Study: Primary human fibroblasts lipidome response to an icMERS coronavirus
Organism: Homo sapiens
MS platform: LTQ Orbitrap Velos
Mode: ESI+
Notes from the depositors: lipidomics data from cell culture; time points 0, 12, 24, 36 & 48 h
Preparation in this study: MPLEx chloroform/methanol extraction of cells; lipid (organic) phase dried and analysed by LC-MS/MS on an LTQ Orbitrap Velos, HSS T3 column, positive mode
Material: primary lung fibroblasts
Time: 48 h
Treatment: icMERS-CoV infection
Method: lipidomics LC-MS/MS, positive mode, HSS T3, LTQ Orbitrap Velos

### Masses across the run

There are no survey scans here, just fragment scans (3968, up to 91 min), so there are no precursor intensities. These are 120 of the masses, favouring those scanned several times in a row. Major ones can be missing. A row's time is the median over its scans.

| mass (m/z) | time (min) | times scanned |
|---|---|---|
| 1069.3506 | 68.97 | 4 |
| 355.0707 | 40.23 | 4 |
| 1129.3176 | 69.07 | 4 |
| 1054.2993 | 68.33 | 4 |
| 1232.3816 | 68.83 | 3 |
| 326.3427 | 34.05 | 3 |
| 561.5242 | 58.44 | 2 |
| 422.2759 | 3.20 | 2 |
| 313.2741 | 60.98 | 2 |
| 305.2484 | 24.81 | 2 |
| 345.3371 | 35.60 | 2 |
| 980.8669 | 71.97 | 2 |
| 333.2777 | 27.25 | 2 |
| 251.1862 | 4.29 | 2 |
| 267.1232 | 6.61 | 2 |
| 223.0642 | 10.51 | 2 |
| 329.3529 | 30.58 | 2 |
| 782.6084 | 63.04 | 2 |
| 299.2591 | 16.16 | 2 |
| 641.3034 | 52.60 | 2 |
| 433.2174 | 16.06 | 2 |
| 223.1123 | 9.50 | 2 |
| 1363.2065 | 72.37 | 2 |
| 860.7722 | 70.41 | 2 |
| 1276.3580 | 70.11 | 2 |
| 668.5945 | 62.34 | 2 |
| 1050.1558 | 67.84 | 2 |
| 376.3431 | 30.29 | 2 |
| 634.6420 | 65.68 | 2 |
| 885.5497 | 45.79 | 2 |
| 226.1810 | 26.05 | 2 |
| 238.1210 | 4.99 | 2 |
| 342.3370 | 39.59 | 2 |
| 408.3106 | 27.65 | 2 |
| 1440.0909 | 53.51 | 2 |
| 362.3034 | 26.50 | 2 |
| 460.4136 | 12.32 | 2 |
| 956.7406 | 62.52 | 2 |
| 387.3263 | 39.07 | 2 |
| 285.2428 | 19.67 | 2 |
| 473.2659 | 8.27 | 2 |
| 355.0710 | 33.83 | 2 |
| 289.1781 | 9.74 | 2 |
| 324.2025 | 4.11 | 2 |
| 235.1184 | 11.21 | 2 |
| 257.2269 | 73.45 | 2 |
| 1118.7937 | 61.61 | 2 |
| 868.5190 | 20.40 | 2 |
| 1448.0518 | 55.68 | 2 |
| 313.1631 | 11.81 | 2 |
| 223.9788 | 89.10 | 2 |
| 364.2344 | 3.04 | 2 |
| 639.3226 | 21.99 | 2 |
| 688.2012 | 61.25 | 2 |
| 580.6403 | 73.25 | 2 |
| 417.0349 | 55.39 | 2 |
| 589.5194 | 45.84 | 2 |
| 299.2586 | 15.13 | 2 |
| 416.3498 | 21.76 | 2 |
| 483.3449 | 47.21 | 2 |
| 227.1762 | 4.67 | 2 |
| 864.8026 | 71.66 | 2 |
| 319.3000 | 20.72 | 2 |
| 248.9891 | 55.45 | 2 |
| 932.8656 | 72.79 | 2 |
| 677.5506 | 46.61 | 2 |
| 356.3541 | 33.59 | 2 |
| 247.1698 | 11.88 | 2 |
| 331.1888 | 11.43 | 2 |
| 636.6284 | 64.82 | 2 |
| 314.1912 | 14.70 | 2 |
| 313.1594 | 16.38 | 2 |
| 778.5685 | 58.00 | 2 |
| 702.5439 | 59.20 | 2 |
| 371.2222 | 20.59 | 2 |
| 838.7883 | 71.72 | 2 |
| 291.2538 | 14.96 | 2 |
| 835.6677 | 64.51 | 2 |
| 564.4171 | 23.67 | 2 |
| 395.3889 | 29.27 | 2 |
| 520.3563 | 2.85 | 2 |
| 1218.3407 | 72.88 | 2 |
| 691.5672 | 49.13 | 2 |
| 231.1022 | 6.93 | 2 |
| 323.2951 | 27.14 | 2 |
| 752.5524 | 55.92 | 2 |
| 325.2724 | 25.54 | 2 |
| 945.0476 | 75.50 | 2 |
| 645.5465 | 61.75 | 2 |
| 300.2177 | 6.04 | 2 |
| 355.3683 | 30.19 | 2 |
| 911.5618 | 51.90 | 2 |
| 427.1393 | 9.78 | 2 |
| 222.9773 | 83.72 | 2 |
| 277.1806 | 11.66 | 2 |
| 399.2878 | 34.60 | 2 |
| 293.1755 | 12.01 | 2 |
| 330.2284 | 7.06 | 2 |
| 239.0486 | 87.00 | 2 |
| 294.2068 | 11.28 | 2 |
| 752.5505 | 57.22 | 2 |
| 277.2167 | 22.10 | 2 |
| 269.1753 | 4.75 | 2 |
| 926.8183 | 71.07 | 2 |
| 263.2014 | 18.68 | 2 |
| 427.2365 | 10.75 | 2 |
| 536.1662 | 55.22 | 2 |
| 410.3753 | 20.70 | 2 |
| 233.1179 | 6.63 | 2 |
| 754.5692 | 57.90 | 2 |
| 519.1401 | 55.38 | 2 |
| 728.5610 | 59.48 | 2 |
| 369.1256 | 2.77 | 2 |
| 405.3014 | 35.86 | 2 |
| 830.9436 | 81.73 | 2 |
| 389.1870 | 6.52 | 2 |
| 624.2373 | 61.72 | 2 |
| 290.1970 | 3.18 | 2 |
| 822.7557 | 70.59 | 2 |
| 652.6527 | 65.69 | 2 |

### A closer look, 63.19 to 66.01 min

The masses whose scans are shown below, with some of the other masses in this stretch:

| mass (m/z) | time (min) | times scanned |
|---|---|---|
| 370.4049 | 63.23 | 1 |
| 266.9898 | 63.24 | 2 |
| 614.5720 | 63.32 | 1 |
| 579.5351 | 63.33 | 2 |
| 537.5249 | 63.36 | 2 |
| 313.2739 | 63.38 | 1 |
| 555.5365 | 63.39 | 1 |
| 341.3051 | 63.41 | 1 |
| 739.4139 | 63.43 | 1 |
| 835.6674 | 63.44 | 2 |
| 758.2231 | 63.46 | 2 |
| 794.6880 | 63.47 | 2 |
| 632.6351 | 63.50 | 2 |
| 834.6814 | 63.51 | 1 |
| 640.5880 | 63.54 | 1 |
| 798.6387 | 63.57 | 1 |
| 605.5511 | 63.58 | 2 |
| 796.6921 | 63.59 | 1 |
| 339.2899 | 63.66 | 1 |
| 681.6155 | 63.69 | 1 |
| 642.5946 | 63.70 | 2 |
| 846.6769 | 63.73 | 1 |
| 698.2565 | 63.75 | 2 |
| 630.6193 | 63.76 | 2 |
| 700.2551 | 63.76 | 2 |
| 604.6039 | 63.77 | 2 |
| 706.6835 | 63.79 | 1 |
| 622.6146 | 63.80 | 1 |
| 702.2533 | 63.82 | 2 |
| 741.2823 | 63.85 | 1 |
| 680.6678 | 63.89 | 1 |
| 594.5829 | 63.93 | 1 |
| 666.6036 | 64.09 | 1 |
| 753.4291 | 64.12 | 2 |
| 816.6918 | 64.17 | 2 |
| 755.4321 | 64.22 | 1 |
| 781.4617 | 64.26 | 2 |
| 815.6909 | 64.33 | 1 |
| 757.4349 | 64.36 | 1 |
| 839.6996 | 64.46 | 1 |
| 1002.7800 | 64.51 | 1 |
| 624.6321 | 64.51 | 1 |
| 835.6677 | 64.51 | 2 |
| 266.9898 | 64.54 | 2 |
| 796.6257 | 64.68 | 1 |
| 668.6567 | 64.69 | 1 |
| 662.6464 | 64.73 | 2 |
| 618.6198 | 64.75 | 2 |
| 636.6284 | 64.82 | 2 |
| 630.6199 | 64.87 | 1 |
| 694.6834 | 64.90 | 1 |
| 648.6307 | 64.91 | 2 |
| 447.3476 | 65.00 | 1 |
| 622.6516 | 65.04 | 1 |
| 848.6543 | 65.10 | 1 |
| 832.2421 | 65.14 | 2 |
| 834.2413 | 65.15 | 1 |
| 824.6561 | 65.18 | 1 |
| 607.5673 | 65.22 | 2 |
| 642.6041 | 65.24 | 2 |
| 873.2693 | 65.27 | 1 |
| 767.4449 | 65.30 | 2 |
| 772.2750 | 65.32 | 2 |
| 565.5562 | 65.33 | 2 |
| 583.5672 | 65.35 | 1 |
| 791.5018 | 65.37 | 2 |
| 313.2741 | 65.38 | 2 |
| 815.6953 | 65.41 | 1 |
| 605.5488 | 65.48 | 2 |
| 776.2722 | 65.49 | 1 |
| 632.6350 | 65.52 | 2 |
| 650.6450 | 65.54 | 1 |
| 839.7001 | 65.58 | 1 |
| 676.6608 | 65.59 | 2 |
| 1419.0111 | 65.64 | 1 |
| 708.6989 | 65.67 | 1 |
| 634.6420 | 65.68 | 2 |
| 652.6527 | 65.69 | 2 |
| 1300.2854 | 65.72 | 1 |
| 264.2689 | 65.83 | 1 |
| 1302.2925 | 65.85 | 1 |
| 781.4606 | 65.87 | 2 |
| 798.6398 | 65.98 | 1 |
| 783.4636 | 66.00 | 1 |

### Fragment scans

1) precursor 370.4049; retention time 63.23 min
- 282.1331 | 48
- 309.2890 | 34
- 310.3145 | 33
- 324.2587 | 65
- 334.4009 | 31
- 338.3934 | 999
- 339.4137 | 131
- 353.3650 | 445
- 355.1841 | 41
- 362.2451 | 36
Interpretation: Ion formula probably C24H52NO+. A better scan would help confirm this.

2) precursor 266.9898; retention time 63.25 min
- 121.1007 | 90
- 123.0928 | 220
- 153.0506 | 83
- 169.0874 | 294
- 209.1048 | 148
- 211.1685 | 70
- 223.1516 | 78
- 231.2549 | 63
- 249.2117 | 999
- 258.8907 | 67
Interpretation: Likely inorganic or metal-containing ion. A better scan would help confirm this.

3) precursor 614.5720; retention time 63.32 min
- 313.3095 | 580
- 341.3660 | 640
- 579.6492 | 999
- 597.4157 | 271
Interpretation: Ion formula probably C37H76NO5+. Some main peaks are unassigned, so the spectrum may be mixed.

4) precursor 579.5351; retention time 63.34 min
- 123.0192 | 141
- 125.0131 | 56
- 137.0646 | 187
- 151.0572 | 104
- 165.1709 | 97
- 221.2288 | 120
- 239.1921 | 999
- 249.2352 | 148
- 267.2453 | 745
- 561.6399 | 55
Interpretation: Composition C37H71O4+; not identified further. A better scan would help confirm this.

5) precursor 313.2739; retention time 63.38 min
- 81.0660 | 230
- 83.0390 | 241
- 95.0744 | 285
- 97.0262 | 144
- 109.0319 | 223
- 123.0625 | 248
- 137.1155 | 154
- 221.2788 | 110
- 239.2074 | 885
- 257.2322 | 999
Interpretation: Composition C19H37O3+; not identified further. A better scan would help confirm this. Some main peaks are unassigned, so the spectrum may be mixed.

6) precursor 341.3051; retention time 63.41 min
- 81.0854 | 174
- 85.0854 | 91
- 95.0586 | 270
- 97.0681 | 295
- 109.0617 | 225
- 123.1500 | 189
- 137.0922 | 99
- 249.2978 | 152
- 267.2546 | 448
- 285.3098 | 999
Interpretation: Composition C21H41O3+; not identified further. A better scan would help confirm this. Some main peaks are unassigned, so the spectrum may be mixed.

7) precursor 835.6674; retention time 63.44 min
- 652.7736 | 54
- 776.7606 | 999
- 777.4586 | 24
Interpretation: Composition C47H93N2NaO6P+; not identified further. A better scan would help confirm this.

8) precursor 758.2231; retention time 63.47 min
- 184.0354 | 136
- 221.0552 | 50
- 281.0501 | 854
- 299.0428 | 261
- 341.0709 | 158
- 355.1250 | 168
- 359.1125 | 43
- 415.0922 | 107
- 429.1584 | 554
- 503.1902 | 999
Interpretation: Likely siloxane background ion. A better scan would help confirm this.

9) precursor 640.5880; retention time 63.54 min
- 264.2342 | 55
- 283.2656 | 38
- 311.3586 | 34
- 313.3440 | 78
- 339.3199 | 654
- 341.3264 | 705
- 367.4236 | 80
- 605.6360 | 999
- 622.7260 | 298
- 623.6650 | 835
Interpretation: Composition C39H78NO5+; not identified further. Some main peaks are unassigned, so the spectrum may be mixed.

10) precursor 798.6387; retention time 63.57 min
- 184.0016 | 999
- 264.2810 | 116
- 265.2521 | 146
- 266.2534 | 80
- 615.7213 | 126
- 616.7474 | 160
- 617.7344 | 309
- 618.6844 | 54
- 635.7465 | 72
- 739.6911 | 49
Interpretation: Tentatively the lipid PC 38:1 (C46H90NO8P, [M+H-H2O]+).
Annotated peaks:
- 265.2521 = C18H33O+
- 184.0016 = C3H7NO6P+

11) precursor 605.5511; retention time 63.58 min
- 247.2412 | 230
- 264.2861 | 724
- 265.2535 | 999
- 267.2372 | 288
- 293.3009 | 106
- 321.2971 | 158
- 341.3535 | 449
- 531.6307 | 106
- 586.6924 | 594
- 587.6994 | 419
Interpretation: Composition C39H73O4+; not identified further.

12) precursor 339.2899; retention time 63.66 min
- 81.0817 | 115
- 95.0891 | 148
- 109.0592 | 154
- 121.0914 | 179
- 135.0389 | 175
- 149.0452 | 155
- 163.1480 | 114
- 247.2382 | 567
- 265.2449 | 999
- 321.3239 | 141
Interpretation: Ion formula probably C21H39O3+. Some main peaks are unassigned, so the spectrum may be mixed.

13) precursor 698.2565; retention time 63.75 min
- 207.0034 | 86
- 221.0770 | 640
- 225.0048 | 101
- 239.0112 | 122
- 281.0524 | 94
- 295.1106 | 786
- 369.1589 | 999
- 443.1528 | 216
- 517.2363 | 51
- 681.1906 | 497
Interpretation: Likely siloxane background ion. A better scan would help confirm this.

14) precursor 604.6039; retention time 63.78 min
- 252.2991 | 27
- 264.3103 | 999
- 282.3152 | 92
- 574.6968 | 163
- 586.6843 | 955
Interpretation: Composition C40H78NO2+; not identified further. A better scan would help confirm this. Some main peaks are unassigned, so the spectrum may be mixed.

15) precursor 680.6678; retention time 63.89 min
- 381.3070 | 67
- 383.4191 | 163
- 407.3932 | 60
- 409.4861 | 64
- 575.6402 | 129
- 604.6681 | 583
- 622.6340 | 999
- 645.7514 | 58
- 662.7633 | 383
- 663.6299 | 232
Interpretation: Likely inorganic or metal-containing ion.

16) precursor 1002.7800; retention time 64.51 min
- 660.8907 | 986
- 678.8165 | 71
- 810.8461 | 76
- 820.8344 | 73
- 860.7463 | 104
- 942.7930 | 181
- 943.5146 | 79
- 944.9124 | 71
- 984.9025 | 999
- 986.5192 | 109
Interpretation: Ion formula probably C56H108NO13+. A better scan would help confirm this. Some main peaks are unassigned, so the spectrum may be mixed.

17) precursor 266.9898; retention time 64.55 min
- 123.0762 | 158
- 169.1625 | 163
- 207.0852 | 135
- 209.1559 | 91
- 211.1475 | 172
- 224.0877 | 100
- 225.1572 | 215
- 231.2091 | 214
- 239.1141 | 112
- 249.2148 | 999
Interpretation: Likely inorganic or metal-containing ion. A better scan would help confirm this.

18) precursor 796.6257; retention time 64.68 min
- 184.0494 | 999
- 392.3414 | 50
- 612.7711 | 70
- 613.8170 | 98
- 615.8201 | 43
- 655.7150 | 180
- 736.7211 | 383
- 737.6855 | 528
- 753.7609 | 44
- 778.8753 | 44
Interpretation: Ion formula probably C46H87NO7P+. A better scan would help confirm this. Some main peaks are unassigned, so the spectrum may be mixed.

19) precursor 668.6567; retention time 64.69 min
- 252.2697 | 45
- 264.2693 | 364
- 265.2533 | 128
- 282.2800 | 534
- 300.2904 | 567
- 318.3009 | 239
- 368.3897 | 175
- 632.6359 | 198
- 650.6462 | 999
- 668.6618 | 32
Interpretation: Probably Cer 42:0;O3, C42H85NO4, as [M+H]+.
Annotated peaks:
- 668.6618 = precursor
- 650.6462 = C42H84NO3+ loss of H2O
- 632.6359 = C42H82NO2+ loss of 2 H2O
- 368.3897 = C24H50NO+
- 318.3009 = C18H40NO3+
- 300.2904 = C18H38NO2+
- 282.2800 = C18H36NO+
- 265.2533 = C18H33O+
- 264.2693 = C18H34N+
- 252.2697 = C17H34N+

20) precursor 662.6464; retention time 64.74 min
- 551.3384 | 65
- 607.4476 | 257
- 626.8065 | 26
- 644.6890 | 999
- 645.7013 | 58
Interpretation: Composition C43H84NO3+; not identified further. A better scan would help confirm this. Some main peaks are unassigned, so the spectrum may be mixed.

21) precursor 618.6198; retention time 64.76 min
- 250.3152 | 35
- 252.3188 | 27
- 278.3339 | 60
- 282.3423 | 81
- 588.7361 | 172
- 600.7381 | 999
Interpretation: Likely inorganic or metal-containing ion.

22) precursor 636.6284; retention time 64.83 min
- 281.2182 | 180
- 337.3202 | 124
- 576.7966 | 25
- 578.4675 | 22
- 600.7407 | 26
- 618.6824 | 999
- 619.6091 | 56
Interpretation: Ion formula probably C41H82NO3+. A better scan would help confirm this. Some main peaks are unassigned, so the spectrum may be mixed.

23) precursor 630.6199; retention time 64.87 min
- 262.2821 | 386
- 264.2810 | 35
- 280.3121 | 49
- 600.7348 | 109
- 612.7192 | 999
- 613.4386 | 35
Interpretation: Composition C42H80NO2+; not identified further. A better scan would help confirm this. Some main peaks are unassigned, so the spectrum may be mixed.

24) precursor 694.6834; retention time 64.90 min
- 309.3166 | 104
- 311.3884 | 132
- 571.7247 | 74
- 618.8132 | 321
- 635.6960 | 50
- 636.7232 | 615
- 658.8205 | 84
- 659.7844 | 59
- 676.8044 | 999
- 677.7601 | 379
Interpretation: Likely inorganic or metal-containing ion.

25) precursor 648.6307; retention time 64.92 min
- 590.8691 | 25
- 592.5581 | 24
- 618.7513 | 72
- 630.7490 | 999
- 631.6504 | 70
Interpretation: Ion formula probably C42H82NO3+. This ion alone may not settle the call. Some main peaks are unassigned, so the spectrum may be mixed.

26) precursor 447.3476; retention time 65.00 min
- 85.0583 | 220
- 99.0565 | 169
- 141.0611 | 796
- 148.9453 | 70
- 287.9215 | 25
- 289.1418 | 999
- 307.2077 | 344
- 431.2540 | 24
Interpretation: Ion formula probably C28H47O4+. A better scan would help confirm this. Some main peaks are unassigned, so the spectrum may be mixed.

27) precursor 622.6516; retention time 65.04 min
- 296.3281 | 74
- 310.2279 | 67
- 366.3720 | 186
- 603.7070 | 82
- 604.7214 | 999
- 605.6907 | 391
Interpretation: Ion formula probably C41H84NO2+.

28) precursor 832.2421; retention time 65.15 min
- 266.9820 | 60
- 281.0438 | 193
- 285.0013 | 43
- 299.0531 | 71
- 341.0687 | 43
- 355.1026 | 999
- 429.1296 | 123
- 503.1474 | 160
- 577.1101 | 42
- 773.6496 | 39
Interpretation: Likely siloxane background ion. A better scan would help confirm this.

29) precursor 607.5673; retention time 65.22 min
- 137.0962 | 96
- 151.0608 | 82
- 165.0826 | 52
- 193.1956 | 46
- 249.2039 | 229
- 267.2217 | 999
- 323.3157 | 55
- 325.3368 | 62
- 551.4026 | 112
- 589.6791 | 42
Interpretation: Composition C39H75O4+; not identified further. A better scan would help confirm this.

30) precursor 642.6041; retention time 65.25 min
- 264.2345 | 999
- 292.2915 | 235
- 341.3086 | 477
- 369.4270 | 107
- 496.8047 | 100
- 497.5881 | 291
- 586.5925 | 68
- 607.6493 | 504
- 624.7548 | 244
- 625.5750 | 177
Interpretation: Ion formula probably C39H80NO5+.

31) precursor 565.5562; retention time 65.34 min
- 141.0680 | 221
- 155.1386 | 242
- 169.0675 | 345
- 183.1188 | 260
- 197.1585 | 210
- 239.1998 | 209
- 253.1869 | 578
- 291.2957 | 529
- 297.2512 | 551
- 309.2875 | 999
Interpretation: Ion formula probably C37H73O3+. This ion alone may not settle the call. Some main peaks are unassigned, so the spectrum may be mixed.

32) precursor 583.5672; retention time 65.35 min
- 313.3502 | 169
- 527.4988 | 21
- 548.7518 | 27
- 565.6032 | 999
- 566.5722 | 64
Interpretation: Ion formula probably C37H75O4+. A better scan would help confirm this. Some main peaks are unassigned, so the spectrum may be mixed.

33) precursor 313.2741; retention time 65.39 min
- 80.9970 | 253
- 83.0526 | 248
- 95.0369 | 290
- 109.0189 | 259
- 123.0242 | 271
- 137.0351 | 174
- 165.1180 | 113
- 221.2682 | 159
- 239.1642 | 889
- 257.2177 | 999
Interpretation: Ion formula probably C19H37O3+. Some main peaks are unassigned, so the spectrum may be mixed.

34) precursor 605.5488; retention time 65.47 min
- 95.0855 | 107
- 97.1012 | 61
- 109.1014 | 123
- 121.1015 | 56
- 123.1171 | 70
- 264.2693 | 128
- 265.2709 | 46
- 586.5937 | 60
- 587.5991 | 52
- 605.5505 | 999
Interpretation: Small ions: 123.1171 C9H15+, 121.1015 C9H13+, 109.1014 C8H13+, 97.1012 C7H13+, 95.0855 C7H11+. No formula scored well. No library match.

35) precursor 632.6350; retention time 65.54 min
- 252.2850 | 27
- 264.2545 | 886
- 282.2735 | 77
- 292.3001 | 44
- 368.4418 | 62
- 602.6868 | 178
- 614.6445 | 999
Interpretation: Composition C42H82NO2+; not identified further. A better scan would help confirm this. Some main peaks are unassigned, so the spectrum may be mixed.

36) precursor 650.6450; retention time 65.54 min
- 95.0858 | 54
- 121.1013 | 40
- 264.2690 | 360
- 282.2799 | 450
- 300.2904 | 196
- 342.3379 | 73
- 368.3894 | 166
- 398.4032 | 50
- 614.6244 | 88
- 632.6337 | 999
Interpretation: Cer 18:1;O2/24:0, C42H83NO3, [M+H]+; ceramide by its class-specific fragments.
Annotated peaks:
- 632.6337 = C42H82NO2+ loss of H2O
- 614.6244 = C42H80NO+ loss of 2 H2O
- 368.3894 = C24H50NO+
- 342.3379 = C21H44NO2+
- 300.2904 = C18H38NO2+
- 282.2799 = C18H36NO+
- 264.2690 = C18H34N+
- 95.0858 = C7H11+

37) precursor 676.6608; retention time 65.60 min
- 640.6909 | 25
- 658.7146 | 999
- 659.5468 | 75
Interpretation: Ion formula probably C44H86NO3+. Some main peaks are unassigned, so the spectrum may be mixed.

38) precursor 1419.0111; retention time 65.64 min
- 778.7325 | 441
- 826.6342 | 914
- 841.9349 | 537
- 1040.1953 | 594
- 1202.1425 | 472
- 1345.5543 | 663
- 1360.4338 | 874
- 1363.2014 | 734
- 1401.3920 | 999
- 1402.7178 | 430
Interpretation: Ion formula probably C77H146NO17P2+. A better scan would help confirm this. Some main peaks are unassigned, so the spectrum may be mixed.

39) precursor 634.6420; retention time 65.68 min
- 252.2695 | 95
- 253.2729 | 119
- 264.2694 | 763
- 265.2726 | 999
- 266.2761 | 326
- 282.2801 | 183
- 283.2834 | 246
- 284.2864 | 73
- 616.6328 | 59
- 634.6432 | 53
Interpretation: Ion formula probably C42H82NO2+. What was isolated is the M+2 isotope of that ion.

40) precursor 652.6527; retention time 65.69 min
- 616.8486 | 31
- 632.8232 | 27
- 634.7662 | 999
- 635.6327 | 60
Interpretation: Likely inorganic or metal-containing ion.

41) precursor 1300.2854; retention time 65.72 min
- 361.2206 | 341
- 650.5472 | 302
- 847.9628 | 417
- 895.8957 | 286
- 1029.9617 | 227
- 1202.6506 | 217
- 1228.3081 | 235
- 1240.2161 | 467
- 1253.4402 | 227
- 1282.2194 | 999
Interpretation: Ion formula probably C84H167N2O6+. This ion alone may not settle the call. Some main peaks are unassigned, so the spectrum may be mixed.

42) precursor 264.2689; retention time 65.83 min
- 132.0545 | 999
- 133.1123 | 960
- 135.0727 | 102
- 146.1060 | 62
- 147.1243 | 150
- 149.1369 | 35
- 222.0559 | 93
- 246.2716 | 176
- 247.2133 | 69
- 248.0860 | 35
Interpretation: Ion formula probably C18H34N+. Possibly formed in the source. Some main peaks are unassigned, so the spectrum may be mixed.

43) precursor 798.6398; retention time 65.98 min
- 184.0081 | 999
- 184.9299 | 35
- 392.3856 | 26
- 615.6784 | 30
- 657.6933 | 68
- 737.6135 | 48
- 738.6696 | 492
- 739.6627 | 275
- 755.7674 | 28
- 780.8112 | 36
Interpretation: Tentatively the lipid PC 38:1 (C46H90NO8P, [M+H-H2O]+).

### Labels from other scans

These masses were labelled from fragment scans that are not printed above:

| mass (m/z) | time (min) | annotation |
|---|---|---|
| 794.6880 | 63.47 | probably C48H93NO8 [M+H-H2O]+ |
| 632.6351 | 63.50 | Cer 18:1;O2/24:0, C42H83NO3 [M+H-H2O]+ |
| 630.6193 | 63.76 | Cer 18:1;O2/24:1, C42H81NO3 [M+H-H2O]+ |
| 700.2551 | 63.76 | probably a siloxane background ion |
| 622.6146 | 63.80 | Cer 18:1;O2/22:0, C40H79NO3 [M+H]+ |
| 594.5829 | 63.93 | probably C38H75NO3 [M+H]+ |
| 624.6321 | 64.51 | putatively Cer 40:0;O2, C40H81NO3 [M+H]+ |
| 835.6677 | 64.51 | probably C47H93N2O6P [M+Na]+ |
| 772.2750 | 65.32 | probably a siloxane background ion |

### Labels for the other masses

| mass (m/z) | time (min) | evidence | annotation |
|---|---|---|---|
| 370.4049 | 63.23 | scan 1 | tentatively C24H52NO+ |
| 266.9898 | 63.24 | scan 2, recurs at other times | probably an inorganic or metal-containing ion (perhaps background, or a peak's tail) |
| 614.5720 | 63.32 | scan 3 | tentatively C37H76NO5+ (the spectrum may be mixed) |
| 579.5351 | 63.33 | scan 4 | probably C37H71O4+ |
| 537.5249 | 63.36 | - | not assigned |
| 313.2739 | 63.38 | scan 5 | probably C19H37O3+ (the spectrum may be mixed) |
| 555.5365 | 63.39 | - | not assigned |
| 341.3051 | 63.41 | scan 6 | probably C21H41O3+ (the spectrum may be mixed) |
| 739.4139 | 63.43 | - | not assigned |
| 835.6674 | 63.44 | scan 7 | probably C47H93N2NaO6P+ |
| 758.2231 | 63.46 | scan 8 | probably a siloxane background ion |
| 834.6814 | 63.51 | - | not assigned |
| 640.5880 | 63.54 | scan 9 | probably C39H78NO5+ (the spectrum may be mixed) |
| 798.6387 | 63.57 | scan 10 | tentatively PC 38:1, C46H90NO8P [M+H-H2O]+ |
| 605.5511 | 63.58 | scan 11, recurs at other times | probably C39H73O4+ (perhaps background, or a peak's tail) |
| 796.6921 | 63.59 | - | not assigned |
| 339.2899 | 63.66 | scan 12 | tentatively C21H39O3+ (the spectrum may be mixed) |
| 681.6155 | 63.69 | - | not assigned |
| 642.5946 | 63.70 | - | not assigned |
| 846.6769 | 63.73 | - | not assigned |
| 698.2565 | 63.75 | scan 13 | probably a siloxane background ion |
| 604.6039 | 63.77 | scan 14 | probably C40H78NO2+ (the spectrum may be mixed) |
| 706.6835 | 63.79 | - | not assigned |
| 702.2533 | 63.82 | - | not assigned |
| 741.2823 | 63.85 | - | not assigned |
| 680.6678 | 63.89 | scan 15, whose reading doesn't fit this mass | not assigned |
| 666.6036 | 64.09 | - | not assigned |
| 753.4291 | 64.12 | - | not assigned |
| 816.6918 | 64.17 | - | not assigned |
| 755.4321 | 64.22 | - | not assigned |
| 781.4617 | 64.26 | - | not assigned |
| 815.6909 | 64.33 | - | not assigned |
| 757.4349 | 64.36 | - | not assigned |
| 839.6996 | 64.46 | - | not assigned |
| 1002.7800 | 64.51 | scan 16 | tentatively C56H108NO13+ (the spectrum may be mixed) |
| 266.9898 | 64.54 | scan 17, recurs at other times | probably an inorganic or metal-containing ion (perhaps background, or a peak's tail) |
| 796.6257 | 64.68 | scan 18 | tentatively C46H87NO7P+ (the spectrum may be mixed) |
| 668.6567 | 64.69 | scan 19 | likely Cer 42:0;O3, C42H85NO4 [M+H]+ |
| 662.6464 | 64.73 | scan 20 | probably C43H84NO3+ (the spectrum may be mixed) |
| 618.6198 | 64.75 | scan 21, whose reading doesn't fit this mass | not assigned |
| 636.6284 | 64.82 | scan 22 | tentatively C41H82NO3+ (the spectrum may be mixed) |
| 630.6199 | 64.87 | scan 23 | probably C42H80NO2+ (the spectrum may be mixed) |
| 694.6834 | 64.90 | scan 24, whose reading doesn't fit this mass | not assigned |
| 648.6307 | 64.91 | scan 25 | tentatively C42H82NO3+ (the spectrum may be mixed) |
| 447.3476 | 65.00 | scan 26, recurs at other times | tentatively C28H47O4+ (the spectrum may be mixed) (perhaps background, or a peak's tail) |
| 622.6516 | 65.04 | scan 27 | tentatively C41H84NO2+ |
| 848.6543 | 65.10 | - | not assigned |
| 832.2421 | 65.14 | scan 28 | probably a siloxane background ion |
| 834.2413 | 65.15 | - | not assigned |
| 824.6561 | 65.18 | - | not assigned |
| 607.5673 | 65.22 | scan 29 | probably C39H75O4+ |
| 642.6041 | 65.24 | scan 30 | tentatively C39H80NO5+ |
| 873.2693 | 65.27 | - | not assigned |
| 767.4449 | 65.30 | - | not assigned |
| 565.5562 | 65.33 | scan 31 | tentatively C37H73O3+ (the spectrum may be mixed) |
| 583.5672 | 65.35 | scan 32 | tentatively C37H75O4+ (the spectrum may be mixed) |
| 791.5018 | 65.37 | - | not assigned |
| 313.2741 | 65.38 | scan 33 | tentatively C19H37O3+ (the spectrum may be mixed) |
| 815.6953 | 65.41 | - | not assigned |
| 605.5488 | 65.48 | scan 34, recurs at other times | not assigned (perhaps background, or a peak's tail) |
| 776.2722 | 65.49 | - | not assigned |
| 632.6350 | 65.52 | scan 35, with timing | probably [M+H-H2O]+ of the molecule that gives 650.6450 (Cer 18:1;O2/24:0) |
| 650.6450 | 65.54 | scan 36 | Cer 18:1;O2/24:0, C42H83NO3 [M+H]+ |
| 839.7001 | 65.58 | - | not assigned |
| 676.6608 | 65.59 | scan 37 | tentatively C44H86NO3+ (the spectrum may be mixed) |
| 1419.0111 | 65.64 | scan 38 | tentatively C77H146NO17P2+ (the spectrum may be mixed) |
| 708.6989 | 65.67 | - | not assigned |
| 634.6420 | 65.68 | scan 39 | perhaps an isotope peak of C42H82NO2+ |
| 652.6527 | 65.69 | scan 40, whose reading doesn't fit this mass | not assigned |
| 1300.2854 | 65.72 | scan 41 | tentatively C84H167N2O6+ (the spectrum may be mixed) |
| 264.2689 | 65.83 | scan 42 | tentatively C18H34N+ (the spectrum may be mixed) |
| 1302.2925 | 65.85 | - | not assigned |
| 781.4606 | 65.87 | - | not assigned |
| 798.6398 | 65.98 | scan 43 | tentatively PC 38:1, C46H90NO8P [M+H-H2O]+ |
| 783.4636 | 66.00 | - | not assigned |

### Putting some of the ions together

- At 65.54 min, 2 masses probably come from one molecule, Cer 18:1;O2/24:0 (C42H83NO3): 650.6450 [M+H]+ and 632.6350 [M+H-H2O]+.